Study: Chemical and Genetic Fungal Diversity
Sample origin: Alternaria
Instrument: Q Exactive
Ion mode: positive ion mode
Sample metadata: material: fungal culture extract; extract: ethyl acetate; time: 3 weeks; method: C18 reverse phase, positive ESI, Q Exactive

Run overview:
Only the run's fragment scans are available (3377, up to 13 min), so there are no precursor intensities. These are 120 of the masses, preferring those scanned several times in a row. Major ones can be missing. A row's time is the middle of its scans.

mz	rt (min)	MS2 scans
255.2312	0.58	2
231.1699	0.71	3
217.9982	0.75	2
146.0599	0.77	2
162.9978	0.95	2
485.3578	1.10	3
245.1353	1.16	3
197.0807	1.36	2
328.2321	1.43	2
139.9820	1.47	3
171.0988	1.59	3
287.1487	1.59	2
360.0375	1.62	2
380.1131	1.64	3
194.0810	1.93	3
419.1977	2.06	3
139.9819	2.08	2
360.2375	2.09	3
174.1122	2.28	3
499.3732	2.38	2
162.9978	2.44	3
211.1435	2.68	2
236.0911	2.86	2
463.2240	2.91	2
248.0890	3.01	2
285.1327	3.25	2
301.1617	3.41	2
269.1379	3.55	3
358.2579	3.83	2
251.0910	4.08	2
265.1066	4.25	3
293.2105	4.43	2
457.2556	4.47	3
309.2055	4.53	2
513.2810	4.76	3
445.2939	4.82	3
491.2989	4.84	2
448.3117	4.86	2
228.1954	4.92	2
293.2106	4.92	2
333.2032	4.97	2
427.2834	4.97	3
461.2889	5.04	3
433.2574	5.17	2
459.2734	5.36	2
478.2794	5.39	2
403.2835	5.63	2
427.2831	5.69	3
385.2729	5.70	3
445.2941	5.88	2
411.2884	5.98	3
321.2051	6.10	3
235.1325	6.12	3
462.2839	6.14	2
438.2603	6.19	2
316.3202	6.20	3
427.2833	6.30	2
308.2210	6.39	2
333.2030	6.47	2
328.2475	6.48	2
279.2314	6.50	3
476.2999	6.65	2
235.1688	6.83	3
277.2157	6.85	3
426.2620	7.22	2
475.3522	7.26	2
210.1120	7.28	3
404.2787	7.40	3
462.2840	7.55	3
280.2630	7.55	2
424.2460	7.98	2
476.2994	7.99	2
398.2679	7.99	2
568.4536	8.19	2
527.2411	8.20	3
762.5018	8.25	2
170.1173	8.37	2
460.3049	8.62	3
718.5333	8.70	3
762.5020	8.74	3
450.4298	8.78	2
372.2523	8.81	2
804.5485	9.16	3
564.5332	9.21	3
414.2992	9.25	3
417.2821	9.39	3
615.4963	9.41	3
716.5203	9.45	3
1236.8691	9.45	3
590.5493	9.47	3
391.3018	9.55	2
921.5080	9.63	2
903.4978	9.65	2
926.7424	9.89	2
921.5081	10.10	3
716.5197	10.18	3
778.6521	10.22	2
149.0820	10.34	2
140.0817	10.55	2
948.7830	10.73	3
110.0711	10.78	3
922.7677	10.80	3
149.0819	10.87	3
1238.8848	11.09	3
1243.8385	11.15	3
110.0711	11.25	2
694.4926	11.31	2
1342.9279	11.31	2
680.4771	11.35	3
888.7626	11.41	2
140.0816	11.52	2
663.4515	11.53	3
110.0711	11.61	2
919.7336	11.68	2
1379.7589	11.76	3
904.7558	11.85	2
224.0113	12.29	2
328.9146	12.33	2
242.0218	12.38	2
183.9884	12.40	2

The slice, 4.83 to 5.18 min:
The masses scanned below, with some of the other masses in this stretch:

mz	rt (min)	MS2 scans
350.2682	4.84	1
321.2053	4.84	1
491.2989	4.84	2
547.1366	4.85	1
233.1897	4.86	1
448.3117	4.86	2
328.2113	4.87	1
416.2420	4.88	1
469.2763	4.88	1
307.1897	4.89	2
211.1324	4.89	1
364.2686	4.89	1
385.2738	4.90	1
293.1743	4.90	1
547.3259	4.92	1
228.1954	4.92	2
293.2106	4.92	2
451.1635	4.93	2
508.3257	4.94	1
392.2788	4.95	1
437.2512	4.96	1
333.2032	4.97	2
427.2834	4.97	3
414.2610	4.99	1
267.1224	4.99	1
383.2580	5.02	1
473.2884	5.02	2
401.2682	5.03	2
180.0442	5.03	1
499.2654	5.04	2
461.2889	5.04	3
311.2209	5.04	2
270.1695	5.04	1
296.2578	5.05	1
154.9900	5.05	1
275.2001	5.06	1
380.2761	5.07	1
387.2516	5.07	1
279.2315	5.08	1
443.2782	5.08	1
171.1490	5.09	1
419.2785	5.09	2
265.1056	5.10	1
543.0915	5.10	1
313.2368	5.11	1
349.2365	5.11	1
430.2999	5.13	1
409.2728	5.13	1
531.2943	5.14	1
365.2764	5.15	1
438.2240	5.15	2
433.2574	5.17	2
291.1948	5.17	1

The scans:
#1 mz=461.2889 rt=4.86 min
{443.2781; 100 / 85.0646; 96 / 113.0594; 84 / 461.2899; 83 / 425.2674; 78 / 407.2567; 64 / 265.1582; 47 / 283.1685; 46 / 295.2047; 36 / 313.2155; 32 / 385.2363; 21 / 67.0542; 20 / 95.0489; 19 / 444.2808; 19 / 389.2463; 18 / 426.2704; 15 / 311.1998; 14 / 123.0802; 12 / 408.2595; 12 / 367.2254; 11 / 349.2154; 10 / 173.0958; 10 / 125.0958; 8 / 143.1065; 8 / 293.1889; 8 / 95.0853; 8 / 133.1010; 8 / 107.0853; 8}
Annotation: Composition C27H41O6+; not identified further. Confidence 1.00.
Annotated peaks:
67.0542 C5H7+
85.0646 C5H9O+
95.0489 C6H7O+
95.0853 C7H11+
107.0853 C8H11+
113.0594 C6H9O2+
123.0802 C8H11O+
125.0958 C8H13O+
133.1010 C10H13+
143.1065 C8H15O2+
173.0958 C12H13O+
283.1685 C19H23O2+
295.2047 C21H27O+
311.1998 C21H27O2+
313.2155 C21H29O2+
349.2154 C24H29O2+
367.2254 C24H31O3+
385.2363 C24H33O4+ (C3H8O2 lost)
389.2463 C27H33O2+
407.2567 C27H35O3+ (3 H2O lost)
425.2674 C27H37O4+ (2 H2O lost)
443.2781 C27H39O5+ (H2O lost)
461.2899 C27H41O6+ precursor

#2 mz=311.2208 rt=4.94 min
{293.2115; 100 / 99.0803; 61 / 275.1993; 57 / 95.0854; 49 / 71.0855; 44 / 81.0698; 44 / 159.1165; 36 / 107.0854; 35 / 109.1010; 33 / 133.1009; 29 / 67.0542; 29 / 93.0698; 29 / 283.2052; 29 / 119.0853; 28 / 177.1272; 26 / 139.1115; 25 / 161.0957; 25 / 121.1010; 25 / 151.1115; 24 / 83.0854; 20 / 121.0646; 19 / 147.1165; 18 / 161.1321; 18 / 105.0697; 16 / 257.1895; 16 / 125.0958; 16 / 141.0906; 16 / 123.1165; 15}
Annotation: Composition C18H31O4+; not identified further. Confidence 1.00.
Annotated peaks:
67.0542 C5H7+
71.0855 C5H11+
81.0698 C6H9+
83.0854 C6H11+
93.0698 C7H9+
95.0854 C7H11+
99.0803 C6H11O+
105.0697 C8H9+
107.0854 C8H11+
109.1010 C8H13+
119.0853 C9H11+
121.0646 C8H9O+
123.1165 C9H15+
125.0958 C8H13O+
133.1009 C10H13+
139.1115 C9H15O+
141.0906 C8H13O2+
147.1165 C11H15+
151.1115 C10H15O+
159.1165 C12H15+
161.0957 C11H13O+
161.1321 C12H17+
177.1272 C12H17O+
257.1895 C18H25O+ (3 H2O lost)
275.1993 C18H27O2+ (2 H2O lost)
293.2115 C18H29O3+ (H2O lost)

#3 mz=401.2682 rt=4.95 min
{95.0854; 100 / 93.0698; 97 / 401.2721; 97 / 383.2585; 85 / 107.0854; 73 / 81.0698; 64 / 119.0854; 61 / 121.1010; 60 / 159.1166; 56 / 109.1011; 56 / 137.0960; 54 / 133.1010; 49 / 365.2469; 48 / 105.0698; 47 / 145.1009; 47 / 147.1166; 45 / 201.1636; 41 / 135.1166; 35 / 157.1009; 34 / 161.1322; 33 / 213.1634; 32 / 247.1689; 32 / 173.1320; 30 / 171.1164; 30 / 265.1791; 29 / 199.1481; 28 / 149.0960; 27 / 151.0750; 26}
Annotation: [M+H]+ of C25H36O4; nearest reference OC(=O)C(C)C1CCC2(C)C3C(=O)C=C4C(CCC(=O)C4(C)C)C3(C)CCC12C, or a close isomer.
Annotated peaks:
81.0698 C6H9+
93.0698 C7H9+
95.0854 C7H11+
105.0698 C8H9+
107.0854 C8H11+
109.1011 C8H13+
119.0854 C9H11+
133.1010 C10H13+
135.1166 C10H15+
137.0960 C9H13O+
145.1009 C11H13+
147.1166 C11H15+
149.0960 C10H13O+
157.1009 C12H13+
159.1166 C12H15+
161.1322 C12H17+
171.1164 C13H15+
173.1320 C13H17+
383.2585 C25H35O3+ (H2O lost)
401.2721 C25H37O4+ precursor

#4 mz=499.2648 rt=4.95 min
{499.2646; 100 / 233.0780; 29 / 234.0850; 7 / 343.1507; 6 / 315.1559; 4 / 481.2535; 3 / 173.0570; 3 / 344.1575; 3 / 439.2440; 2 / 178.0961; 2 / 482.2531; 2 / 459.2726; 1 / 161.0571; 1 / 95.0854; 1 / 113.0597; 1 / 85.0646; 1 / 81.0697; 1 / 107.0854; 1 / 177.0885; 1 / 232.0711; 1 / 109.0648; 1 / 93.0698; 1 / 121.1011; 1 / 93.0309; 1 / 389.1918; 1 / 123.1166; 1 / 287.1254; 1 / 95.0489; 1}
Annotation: Likely formula C27H40O7 ([M+Na]+, ion C27H40NaO7+). Confidence 0.98.
Annotated peaks:
173.0570 C9H10NaO2+
233.0780 C11H14NaO4+
234.0850 C11H15NaO4+•
315.1559 C17H24NaO4+
343.1507 C18H24NaO5+
439.2440 C25H36NaO5+ (C2H4O2 lost)
459.2726 C27H39O6+ (HNaO lost)
481.2535 C27H38NaO6+ (H2O lost)
499.2646 C27H40NaO7+ precursor
Chance of each structure for C27H40O7 [M+Na]+:
asnovolin I, COC(=O)CCC1(C)C(C(C)(C)O)CCC(C)C12CC1(C)C(C)=C(C(=O)OC)C(=O)C(C)=C1O2 0.13
something else 0.87

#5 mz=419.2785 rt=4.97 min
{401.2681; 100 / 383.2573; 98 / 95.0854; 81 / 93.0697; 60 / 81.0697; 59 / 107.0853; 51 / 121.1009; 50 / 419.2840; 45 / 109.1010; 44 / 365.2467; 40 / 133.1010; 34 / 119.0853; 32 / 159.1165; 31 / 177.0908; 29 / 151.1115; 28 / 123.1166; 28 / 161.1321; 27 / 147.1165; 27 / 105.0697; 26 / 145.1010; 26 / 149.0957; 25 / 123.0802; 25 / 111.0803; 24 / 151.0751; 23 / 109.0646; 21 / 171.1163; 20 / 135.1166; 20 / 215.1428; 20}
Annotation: Likely formula C25H38O5 ([M+H]+, ion C25H39O5+). Confidence 0.87.
Annotated peaks:
81.0697 C6H9+
93.0697 C7H9+
95.0854 C7H11+
105.0697 C8H9+
107.0853 C8H11+
109.0646 C7H9O+
109.1010 C8H13+
111.0803 C7H11O+
119.0853 C9H11+
123.0802 C8H11O+
123.1166 C9H15+
133.1010 C10H13+
135.1166 C10H15+
145.1010 C11H13+
147.1165 C11H15+
149.0957 C10H13O+
151.0751 C9H11O2+
151.1115 C10H15O+
159.1165 C12H15+
161.1321 C12H17+
171.1163 C13H15+
177.0908 C11H13O2+
215.1428 C15H19O+
365.2467 C25H33O2+ (3 H2O lost)
383.2573 C25H35O3+ (2 H2O lost)
401.2681 C25H37O4+ (H2O lost)

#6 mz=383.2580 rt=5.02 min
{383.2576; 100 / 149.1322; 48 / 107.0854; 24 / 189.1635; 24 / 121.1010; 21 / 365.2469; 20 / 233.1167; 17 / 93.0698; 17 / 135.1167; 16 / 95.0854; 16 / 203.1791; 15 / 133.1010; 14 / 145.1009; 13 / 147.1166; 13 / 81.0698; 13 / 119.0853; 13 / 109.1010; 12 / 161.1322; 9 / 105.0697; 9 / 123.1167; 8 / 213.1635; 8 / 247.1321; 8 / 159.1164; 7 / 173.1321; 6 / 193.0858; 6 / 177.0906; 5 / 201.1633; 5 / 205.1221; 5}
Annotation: Comes out with scan 3, and together they fit one molecule, C25H36O4, as [M+H]+ there and [M+H-H2O]+ here. That would make the ion C25H35O3+.
Annotated peaks:
81.0698 C6H9+
93.0698 C7H9+
95.0854 C7H11+
105.0697 C8H9+
107.0854 C8H11+
109.1010 C8H13+
119.0853 C9H11+
123.1167 C9H15+
133.1010 C10H13+
135.1167 C10H15+
145.1009 C11H13+
147.1166 C11H15+
149.1322 C11H17+
159.1164 C12H15+
161.1322 C12H17+
173.1321 C13H17+
177.0906 C11H13O2+
189.1635 C14H21+
193.0858 C11H13O3+
201.1633 C15H21+
203.1791 C15H23+
205.1221 C13H17O2+
213.1635 C16H21+
233.1167 C14H17O3+
247.1321 C15H19O3+
365.2469 C25H33O2+ (H2O lost)
383.2576 C25H35O3+ precursor

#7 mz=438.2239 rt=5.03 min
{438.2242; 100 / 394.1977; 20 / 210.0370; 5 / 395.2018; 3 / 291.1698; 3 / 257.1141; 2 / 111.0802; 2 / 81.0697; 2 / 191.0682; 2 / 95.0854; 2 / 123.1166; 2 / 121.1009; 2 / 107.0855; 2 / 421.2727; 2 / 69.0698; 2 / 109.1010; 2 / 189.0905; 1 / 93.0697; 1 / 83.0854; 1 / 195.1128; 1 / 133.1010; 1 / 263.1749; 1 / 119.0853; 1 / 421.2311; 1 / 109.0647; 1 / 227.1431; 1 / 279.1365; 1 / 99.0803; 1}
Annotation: Likely formula C24H33NO5 ([M+Na]+, ion C24H33NNaO5+). Confidence 0.76.
Annotated peaks:
69.0698 C5H9+
81.0697 C6H9+
83.0854 C6H11+
93.0697 C7H9+
95.0854 C7H11+
99.0803 C6H11O+
107.0855 C8H11+
109.0647 C7H9O+
109.1010 C8H13+
111.0802 C7H11O+
119.0853 C9H11+
123.1166 C9H15+
133.1010 C10H13+
189.0905 C12H13O2+
191.0682 C9H12NaO3+
210.0370 C7H9NNaO5+
227.1431 C16H19O+
257.1141 C14H18NaO3+
279.1365 C19H19O2+
394.1977 C22H29NNaO4+ (C2H4O lost)
438.2242 C24H33NNaO5+ precursor

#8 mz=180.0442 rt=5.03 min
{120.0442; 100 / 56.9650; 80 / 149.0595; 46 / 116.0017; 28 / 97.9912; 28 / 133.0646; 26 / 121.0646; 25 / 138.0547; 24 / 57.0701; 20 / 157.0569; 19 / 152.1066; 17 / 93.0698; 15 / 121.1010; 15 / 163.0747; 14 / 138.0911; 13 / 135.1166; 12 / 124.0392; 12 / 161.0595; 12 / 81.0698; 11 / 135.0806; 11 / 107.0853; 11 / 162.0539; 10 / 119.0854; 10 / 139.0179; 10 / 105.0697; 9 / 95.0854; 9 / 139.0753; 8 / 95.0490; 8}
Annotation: Small ions: 105.0697 C8H9+, 57.0701 C4H9+. No confident formula. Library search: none.

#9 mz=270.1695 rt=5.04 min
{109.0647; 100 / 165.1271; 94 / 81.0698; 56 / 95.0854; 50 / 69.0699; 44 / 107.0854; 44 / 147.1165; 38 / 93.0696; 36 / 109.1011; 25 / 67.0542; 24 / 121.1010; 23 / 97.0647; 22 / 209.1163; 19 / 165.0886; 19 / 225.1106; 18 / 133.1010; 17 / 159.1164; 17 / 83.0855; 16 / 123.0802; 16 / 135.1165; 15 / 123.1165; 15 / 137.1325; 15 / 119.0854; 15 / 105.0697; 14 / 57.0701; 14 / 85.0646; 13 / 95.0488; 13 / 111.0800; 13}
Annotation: Composition C14H24NO4+; not identified further. Confidence 1.00.
Annotated peaks:
57.0701 C4H9+
67.0542 C5H7+
69.0699 C5H9+
81.0698 C6H9+
83.0855 C6H11+
85.0646 C5H9O+
93.0696 C7H9+
95.0488 C6H7O+
95.0854 C7H11+
97.0647 C6H9O+
105.0697 C8H9+
107.0854 C8H11+
109.0647 C7H9O+
109.1011 C8H13+
111.0800 C7H11O+
119.0854 C9H11+
123.0802 C8H11O+
123.1165 C9H15+
133.1010 C10H13+
135.1165 C10H15+
137.1325 C10H17+
147.1165 C11H15+
159.1164 C12H15+
165.1271 C11H17O+
209.1163 C12H17O3+ (C2H7NO lost)

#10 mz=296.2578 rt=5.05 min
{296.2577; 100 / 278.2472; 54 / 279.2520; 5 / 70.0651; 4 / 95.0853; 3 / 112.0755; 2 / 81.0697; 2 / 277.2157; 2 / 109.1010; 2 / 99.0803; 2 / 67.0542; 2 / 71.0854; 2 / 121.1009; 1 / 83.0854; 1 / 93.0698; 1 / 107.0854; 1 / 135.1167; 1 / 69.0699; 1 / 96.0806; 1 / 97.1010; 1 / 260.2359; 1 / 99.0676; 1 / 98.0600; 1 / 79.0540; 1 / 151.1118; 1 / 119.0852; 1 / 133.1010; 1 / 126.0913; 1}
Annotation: Composition C18H34NO2+; not identified further. Confidence 1.00.
Annotated peaks:
70.0651 C4H8N+
81.0697 C6H9+
95.0853 C7H11+
112.0755 C6H10NO+
278.2472 C18H32NO+ (H2O lost)
296.2577 C18H34NO2+ precursor

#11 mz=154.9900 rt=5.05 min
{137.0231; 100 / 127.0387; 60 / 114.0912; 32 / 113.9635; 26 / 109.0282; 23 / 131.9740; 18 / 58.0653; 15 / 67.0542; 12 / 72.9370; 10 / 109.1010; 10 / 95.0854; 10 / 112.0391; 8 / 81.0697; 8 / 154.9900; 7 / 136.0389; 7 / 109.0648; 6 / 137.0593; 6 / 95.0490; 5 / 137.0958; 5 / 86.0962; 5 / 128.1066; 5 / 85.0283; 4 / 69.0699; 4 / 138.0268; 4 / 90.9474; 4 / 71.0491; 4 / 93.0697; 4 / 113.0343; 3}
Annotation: Probably not a sample metabolite as such: iron adduct ion, FeC4H7N2O+. This scan alone may not settle the call. Confidence 0.91.

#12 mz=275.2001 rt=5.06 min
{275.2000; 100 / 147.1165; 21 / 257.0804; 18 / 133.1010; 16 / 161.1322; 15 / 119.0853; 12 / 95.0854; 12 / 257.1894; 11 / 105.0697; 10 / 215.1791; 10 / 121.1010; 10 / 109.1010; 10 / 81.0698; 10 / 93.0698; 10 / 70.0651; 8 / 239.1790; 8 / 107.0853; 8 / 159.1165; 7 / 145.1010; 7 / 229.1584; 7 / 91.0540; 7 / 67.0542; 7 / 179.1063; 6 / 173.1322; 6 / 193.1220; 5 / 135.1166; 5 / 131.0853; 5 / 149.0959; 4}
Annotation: Neutral losses: H2O to 257.1894, 2 H2O to 239.1790, C2H6O to 229.1584, C2H4O2 to 215.1791. Small ions: 173.1322 C13H17+, 161.1322 C12H17+, 159.1165 C12H15+, 149.0959 C10H13O+, 147.1165 C11H15+, 145.1010 C11H13+, 135.1166 C10H15+, 133.1010 C10H13+, 131.0853 C10H11+, 119.0853 C9H11+, 109.1010 C8H13+, 107.0853 C8H11+, 105.0697 C8H9+, 95.0854 C7H11+, 93.0698 C7H9+, 91.0540 C7H7+, 81.0698 C6H9+, 70.0651 C4H8N+, 67.0542 C5H7+. No confident formula. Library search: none.

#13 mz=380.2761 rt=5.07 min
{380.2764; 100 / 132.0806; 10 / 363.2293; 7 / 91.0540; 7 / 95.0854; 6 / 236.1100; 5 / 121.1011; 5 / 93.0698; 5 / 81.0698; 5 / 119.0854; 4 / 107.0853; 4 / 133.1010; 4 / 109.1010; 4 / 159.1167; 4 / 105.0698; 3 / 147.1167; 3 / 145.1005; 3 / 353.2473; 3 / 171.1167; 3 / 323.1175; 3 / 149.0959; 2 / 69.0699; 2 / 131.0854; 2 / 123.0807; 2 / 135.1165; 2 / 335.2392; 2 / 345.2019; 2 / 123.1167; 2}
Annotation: Small ions: 171.1167 C13H15+, 159.1167 C12H15+, 149.0959 C10H13O+, 147.1167 C11H15+, 145.1005 C11H13+, 135.1165 C10H15+, 133.1010 C10H13+, 132.0806 C9H10N+, 131.0854 C10H11+, 123.1167 C9H15+, 123.0807 C8H11O+, 119.0854 C9H11+, 109.1010 C8H13+, 107.0853 C8H11+, 105.0698 C8H9+, 95.0854 C7H11+, 93.0698 C7H9+, 91.0540 C7H7+, 81.0698 C6H9+, 69.0699 C5H9+. No confident formula. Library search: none.

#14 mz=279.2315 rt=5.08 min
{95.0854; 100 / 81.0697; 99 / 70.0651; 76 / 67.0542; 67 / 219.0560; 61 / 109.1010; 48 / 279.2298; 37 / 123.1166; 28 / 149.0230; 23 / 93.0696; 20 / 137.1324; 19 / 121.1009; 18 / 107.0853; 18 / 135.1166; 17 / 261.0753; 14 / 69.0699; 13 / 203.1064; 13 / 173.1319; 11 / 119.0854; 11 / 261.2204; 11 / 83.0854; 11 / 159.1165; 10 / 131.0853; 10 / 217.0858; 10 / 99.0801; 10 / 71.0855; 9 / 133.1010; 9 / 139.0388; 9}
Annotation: Neutral losses: H2O to 261.2204. Small ions: 137.1324 C10H17+, 135.1166 C10H15+, 133.1010 C10H13+, 123.1166 C9H15+, 119.0854 C9H11+, 109.1010 C8H13+, 107.0853 C8H11+, 99.0801 C6H11O+, 95.0854 C7H11+, 93.0696 C7H9+, 83.0854 C6H11+, 81.0697 C6H9+, 71.0855 C5H11+, 70.0651 C4H8N+, 69.0699 C5H9+, 67.0542 C5H7+. No confident formula. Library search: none.

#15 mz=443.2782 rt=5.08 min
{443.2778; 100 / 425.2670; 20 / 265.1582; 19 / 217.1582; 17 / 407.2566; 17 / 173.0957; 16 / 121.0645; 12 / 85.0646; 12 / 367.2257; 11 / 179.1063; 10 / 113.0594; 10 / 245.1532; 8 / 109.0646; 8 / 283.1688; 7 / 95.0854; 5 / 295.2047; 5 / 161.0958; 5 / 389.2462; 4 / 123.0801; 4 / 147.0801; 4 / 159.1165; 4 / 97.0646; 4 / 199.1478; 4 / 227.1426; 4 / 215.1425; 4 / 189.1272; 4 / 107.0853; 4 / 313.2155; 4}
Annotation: Composition C27H39O5+; not identified further. Confidence 1.00.
Annotated peaks:
85.0646 C5H9O+
95.0854 C7H11+
97.0646 C6H9O+
107.0853 C8H11+
109.0646 C7H9O+
113.0594 C6H9O2+
121.0645 C8H9O+
123.0801 C8H11O+
147.0801 C10H11O+
159.1165 C12H15+
161.0958 C11H13O+
173.0957 C12H13O+
179.1063 C11H15O2+
189.1272 C13H17O+
199.1478 C15H19+
215.1425 C15H19O+
217.1582 C15H21O+
227.1426 C16H19O+
245.1532 C16H21O2+
265.1582 C19H21O+
283.1688 C19H23O2+
295.2047 C21H27O+
313.2155 C21H29O2+
367.2257 C24H31O3+ (C3H8O2 lost)
389.2462 C27H33O2+ (3 H2O lost)
407.2566 C27H35O3+ (2 H2O lost)
425.2670 C27H37O4+ (H2O lost)
443.2778 C27H39O5+ precursor

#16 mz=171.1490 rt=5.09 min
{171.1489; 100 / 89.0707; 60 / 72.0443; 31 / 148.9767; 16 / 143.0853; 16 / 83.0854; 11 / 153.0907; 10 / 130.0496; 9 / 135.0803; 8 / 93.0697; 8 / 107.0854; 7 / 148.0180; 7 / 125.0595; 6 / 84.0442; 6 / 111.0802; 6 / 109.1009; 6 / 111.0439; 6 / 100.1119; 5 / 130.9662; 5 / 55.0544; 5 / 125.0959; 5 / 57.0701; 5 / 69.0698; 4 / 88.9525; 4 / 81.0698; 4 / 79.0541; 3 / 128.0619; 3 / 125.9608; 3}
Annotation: Likely formula C9H18N2O ([M+H]+, ion C9H19N2O+). Confidence 0.88.
Annotated peaks:
55.0544 C4H7+
57.0701 C4H9+
69.0698 C5H9+
72.0443 C3H6NO+ (C6H13N lost)
79.0541 C6H7+
81.0698 C6H9+ (C3H10N2O lost)
83.0854 C6H11+ (C3H8N2O lost)
84.0442 C4H6NO+ (C5H13N lost)
89.0707 C3H9N2O+ (C6H10 lost)
93.0697 C7H9+
100.1119 C6H14N+ (C3H5NO lost)
107.0854 C8H11+
109.1009 C8H13+ (CH6N2O lost)
111.0802 C7H11O+ (C2H8N2 lost)
125.0959 C8H13O+ (CH6N2 lost)
171.1489 C9H19N2O+ precursor

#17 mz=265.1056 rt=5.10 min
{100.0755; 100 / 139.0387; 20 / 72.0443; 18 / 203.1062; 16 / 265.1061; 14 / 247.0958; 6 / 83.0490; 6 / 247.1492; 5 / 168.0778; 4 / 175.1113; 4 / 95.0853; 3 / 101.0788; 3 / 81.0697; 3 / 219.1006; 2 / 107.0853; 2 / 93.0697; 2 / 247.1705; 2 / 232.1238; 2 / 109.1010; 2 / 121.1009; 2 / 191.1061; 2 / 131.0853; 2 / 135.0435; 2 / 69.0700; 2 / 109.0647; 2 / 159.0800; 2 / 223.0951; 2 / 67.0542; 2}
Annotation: Best ion formula, uncertain: C14H17O5+. This scan alone may not settle the call. Much of the strong signal is not assigned to this ion.

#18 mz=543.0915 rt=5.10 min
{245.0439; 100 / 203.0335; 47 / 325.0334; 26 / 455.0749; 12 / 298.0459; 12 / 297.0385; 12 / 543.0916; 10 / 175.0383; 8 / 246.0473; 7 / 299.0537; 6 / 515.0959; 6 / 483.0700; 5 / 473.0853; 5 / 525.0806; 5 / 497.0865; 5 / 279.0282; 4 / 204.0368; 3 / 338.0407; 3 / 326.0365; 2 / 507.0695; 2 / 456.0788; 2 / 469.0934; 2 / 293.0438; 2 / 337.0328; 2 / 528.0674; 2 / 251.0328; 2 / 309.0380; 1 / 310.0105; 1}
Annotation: Likely formula C29H18O11 ([M+H]+, ion C29H19O11+). Confidence 0.89.
Annotated peaks:
175.0383 C10H7O3+
203.0335 C11H7O4+
245.0439 C13H9O5+
297.0385 C16H9O6+
298.0459 C16H10O6+•
299.0537 C16H11O6+
325.0334 C17H9O7+
455.0749 C26H15O8+ (C3H4O3 lost)
473.0853 C26H17O9+ (C3H2O2 lost)
483.0700 C27H15O9+ (C2H4O2 lost)
497.0865 C28H17O9+ (CH2O2 lost)
515.0959 C28H19O10+ (CO lost)
525.0806 C29H17O10+ (H2O lost)
543.0916 C29H19O11+ precursor

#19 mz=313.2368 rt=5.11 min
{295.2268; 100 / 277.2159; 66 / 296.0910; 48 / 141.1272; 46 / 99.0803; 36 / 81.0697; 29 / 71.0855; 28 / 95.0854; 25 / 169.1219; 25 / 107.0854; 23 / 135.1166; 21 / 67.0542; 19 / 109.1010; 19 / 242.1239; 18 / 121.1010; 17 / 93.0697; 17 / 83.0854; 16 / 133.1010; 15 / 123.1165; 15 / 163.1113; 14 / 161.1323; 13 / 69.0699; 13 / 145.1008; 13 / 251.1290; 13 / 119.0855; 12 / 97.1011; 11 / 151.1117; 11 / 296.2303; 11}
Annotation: Likely formula C18H32O4 ([M+H]+, ion C18H33O4+). Confidence 0.75.
Annotated peaks:
67.0542 C5H7+
69.0699 C5H9+
71.0855 C5H11+
81.0697 C6H9+
83.0854 C6H11+
93.0697 C7H9+
95.0854 C7H11+
97.1011 C7H13+
99.0803 C6H11O+
107.0854 C8H11+
109.1010 C8H13+
119.0855 C9H11+
123.1165 C9H15+
133.1010 C10H13+
135.1166 C10H15+
141.1272 C9H17O+
145.1008 C11H13+
151.1117 C10H15O+
161.1323 C12H17+
163.1113 C11H15O+
169.1219 C10H17O2+
277.2159 C18H29O2+ (2 H2O lost)
295.2268 C18H31O3+ (H2O lost)

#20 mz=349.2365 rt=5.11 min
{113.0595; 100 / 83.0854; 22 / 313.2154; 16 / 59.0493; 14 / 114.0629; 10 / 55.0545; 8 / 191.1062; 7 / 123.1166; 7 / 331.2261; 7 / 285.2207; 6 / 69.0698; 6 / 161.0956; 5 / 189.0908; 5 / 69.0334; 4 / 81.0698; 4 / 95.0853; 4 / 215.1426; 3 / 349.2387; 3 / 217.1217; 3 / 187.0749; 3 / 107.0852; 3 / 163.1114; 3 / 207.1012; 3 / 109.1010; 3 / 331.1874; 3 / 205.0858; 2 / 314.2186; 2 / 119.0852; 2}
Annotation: Likely formula C21H32O4 ([M+H]+, ion C21H33O4+). Confidence 0.83.
Annotated peaks:
55.0545 C4H7+
59.0493 C3H7O+
69.0334 C4H5O+
69.0698 C5H9+
83.0854 C6H11+
113.0595 C6H9O2+
123.1166 C9H15+
161.0956 C11H13O+
189.0908 C12H13O2+
191.1062 C12H15O2+
285.2207 C20H29O+ (CH2O2 + H2O lost)
313.2154 C21H29O2+ (2 H2O lost)
331.2261 C21H31O3+ (H2O lost)
349.2387 C21H33O4+ precursor

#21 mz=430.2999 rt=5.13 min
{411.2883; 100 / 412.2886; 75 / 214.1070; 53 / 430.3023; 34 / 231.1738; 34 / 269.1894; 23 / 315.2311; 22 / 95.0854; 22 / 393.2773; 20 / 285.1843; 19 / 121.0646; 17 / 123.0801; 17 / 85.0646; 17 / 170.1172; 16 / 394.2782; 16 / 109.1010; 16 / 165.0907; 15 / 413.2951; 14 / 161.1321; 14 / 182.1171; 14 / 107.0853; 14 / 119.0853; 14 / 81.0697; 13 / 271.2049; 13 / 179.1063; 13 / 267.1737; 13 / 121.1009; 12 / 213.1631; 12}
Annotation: Neutral losses: H2O to 412.2886, 2 H2O to 394.2782. Small ions: 170.1172 C9H16NO2+, 161.1321 C12H17+, 123.0801 C8H11O+, 121.0646 C8H9O+, 119.0853 C9H11+, 109.1010 C8H13+, 107.0853 C8H11+, 95.0854 C7H11+, 85.0646 C5H9O+, 81.0697 C6H9+. No confident formula. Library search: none.

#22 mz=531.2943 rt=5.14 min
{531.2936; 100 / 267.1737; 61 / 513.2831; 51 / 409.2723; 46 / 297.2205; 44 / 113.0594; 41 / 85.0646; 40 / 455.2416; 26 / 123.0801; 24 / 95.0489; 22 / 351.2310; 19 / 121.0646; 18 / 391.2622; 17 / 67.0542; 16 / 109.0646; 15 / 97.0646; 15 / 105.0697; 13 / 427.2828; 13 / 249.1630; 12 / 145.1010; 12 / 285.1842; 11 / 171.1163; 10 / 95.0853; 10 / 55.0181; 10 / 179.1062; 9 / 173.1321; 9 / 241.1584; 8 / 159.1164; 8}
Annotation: Composition C30H43O8+; not identified further. Confidence 0.98.
Annotated peaks:
55.0181 C3H3O+
67.0542 C5H7+
85.0646 C5H9O+
95.0489 C6H7O+
95.0853 C7H11+
97.0646 C6H9O+
105.0697 C8H9+
109.0646 C7H9O+
113.0594 C6H9O2+
121.0646 C8H9O+
123.0801 C8H11O+
145.1010 C11H13+
159.1164 C12H15+
171.1163 C13H15+
173.1321 C13H17+
179.1062 C11H15O2+
241.1584 C17H21O+
249.1630 C19H21+
267.1737 C19H23O+
285.1842 C19H25O2+
297.2205 C21H29O+
351.2310 C24H31O2+
391.2622 C27H35O2+
409.2723 C27H37O3+
427.2828 C27H39O4+
455.2416 C27H35O6+ (C3H8O2 lost)
513.2831 C30H41O7+ (H2O lost)
531.2936 C30H43O8+ precursor

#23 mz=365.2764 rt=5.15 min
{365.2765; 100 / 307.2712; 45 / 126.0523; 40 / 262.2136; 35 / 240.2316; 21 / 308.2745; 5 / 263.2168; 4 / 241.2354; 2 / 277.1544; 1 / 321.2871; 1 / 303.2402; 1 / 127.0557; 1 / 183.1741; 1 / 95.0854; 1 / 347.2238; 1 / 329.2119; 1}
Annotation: Lauramidopropyl betaine, CCCCCCCCCCCC(=O)NCCC[N+](C)(C)CC(=O)[O-] or a close isomer (C19H38N2O3, [M+Na]+). Confidence 0.94.
Annotated peaks:
126.0523 C4H9NNaO2+
240.2316 C15H30NO+
262.2136 C15H29NNaO+
307.2712 C17H36N2NaO+ (C2H2O2 lost)
365.2765 C19H38N2NaO3+ precursor

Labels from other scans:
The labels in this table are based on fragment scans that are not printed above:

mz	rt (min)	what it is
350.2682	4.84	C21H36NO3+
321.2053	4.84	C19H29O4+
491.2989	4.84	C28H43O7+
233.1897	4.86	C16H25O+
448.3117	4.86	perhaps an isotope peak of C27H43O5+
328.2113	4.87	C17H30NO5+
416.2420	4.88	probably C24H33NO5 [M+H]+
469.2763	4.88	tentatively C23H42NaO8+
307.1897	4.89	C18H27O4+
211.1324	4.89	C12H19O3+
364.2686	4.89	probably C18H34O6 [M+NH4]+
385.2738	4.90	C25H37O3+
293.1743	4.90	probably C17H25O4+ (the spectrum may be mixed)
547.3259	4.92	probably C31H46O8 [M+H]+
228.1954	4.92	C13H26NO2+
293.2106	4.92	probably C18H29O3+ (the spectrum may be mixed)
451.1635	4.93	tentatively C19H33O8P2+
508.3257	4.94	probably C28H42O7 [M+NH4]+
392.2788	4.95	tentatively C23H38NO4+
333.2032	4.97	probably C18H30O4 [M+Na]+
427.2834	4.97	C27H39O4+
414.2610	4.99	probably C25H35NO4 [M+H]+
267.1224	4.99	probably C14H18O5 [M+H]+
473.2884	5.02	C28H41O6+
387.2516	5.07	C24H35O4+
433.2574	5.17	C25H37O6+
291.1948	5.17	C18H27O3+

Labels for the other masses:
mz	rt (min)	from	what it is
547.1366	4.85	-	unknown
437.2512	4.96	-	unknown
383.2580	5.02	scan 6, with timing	probably [M+H-H2O]+ of the molecule that gives 401.2682 (C25H36O4)
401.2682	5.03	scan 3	tentatively CC(C(=O)O)C1CCC2(C)C3C(=O)C=C4C(CCC(=O)C4(C)C)C3(C)CCC12C or an isomer, C25H36O4 [M+H]+
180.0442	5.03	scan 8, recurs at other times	unknown (perhaps background, or a peak's tail)
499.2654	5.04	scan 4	probably C27H40O7 [M+Na]+
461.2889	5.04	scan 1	C27H41O6+
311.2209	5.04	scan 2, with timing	probably [M+H]+ of the molecule that gives 333.2032 (C18H30O4)
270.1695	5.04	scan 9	C14H24NO4+
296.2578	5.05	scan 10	C18H34NO2+
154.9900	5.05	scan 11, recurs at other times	probably an iron adduct ion (perhaps background, or a peak's tail)
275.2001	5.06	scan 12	unknown
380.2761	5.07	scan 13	unknown
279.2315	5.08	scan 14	unknown
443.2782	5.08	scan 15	C27H39O5+
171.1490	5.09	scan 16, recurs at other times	probably C9H18N2O [M+H]+ (perhaps background, or a peak's tail)
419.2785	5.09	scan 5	probably C25H38O5 [M+H]+
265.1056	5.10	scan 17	tentatively C14H17O5+ (the spectrum may be mixed)
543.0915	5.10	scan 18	probably C29H18O11 [M+H]+
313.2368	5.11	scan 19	probably C18H32O4 [M+H]+
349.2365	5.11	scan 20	probably C21H32O4 [M+H]+
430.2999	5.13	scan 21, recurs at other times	unknown (perhaps background, or a peak's tail)
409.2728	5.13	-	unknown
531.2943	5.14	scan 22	C30H43O8+
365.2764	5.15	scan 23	Lauramidopropyl betaine or an isomer, C19H38N2O3 [M+Na]+, usually a lab contaminant
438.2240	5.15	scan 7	probably C24H33NO5 [M+Na]+

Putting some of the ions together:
- At 4.97 min, 2 masses probably come from one molecule, C18H30O4: 333.2032 [M+Na]+ and 311.2209 [M+H]+.
- At 5.03 min, 2 masses probably come from one molecule, tentatively CC(C(=O)O)C1CCC2(C)C3C(=O)C=C4C(CCC(=O)C4(C)C)C3(C)CCC12C or an isomer (C25H36O4): 401.2682 [M+H]+ and 383.2580 [M+H-H2O]+.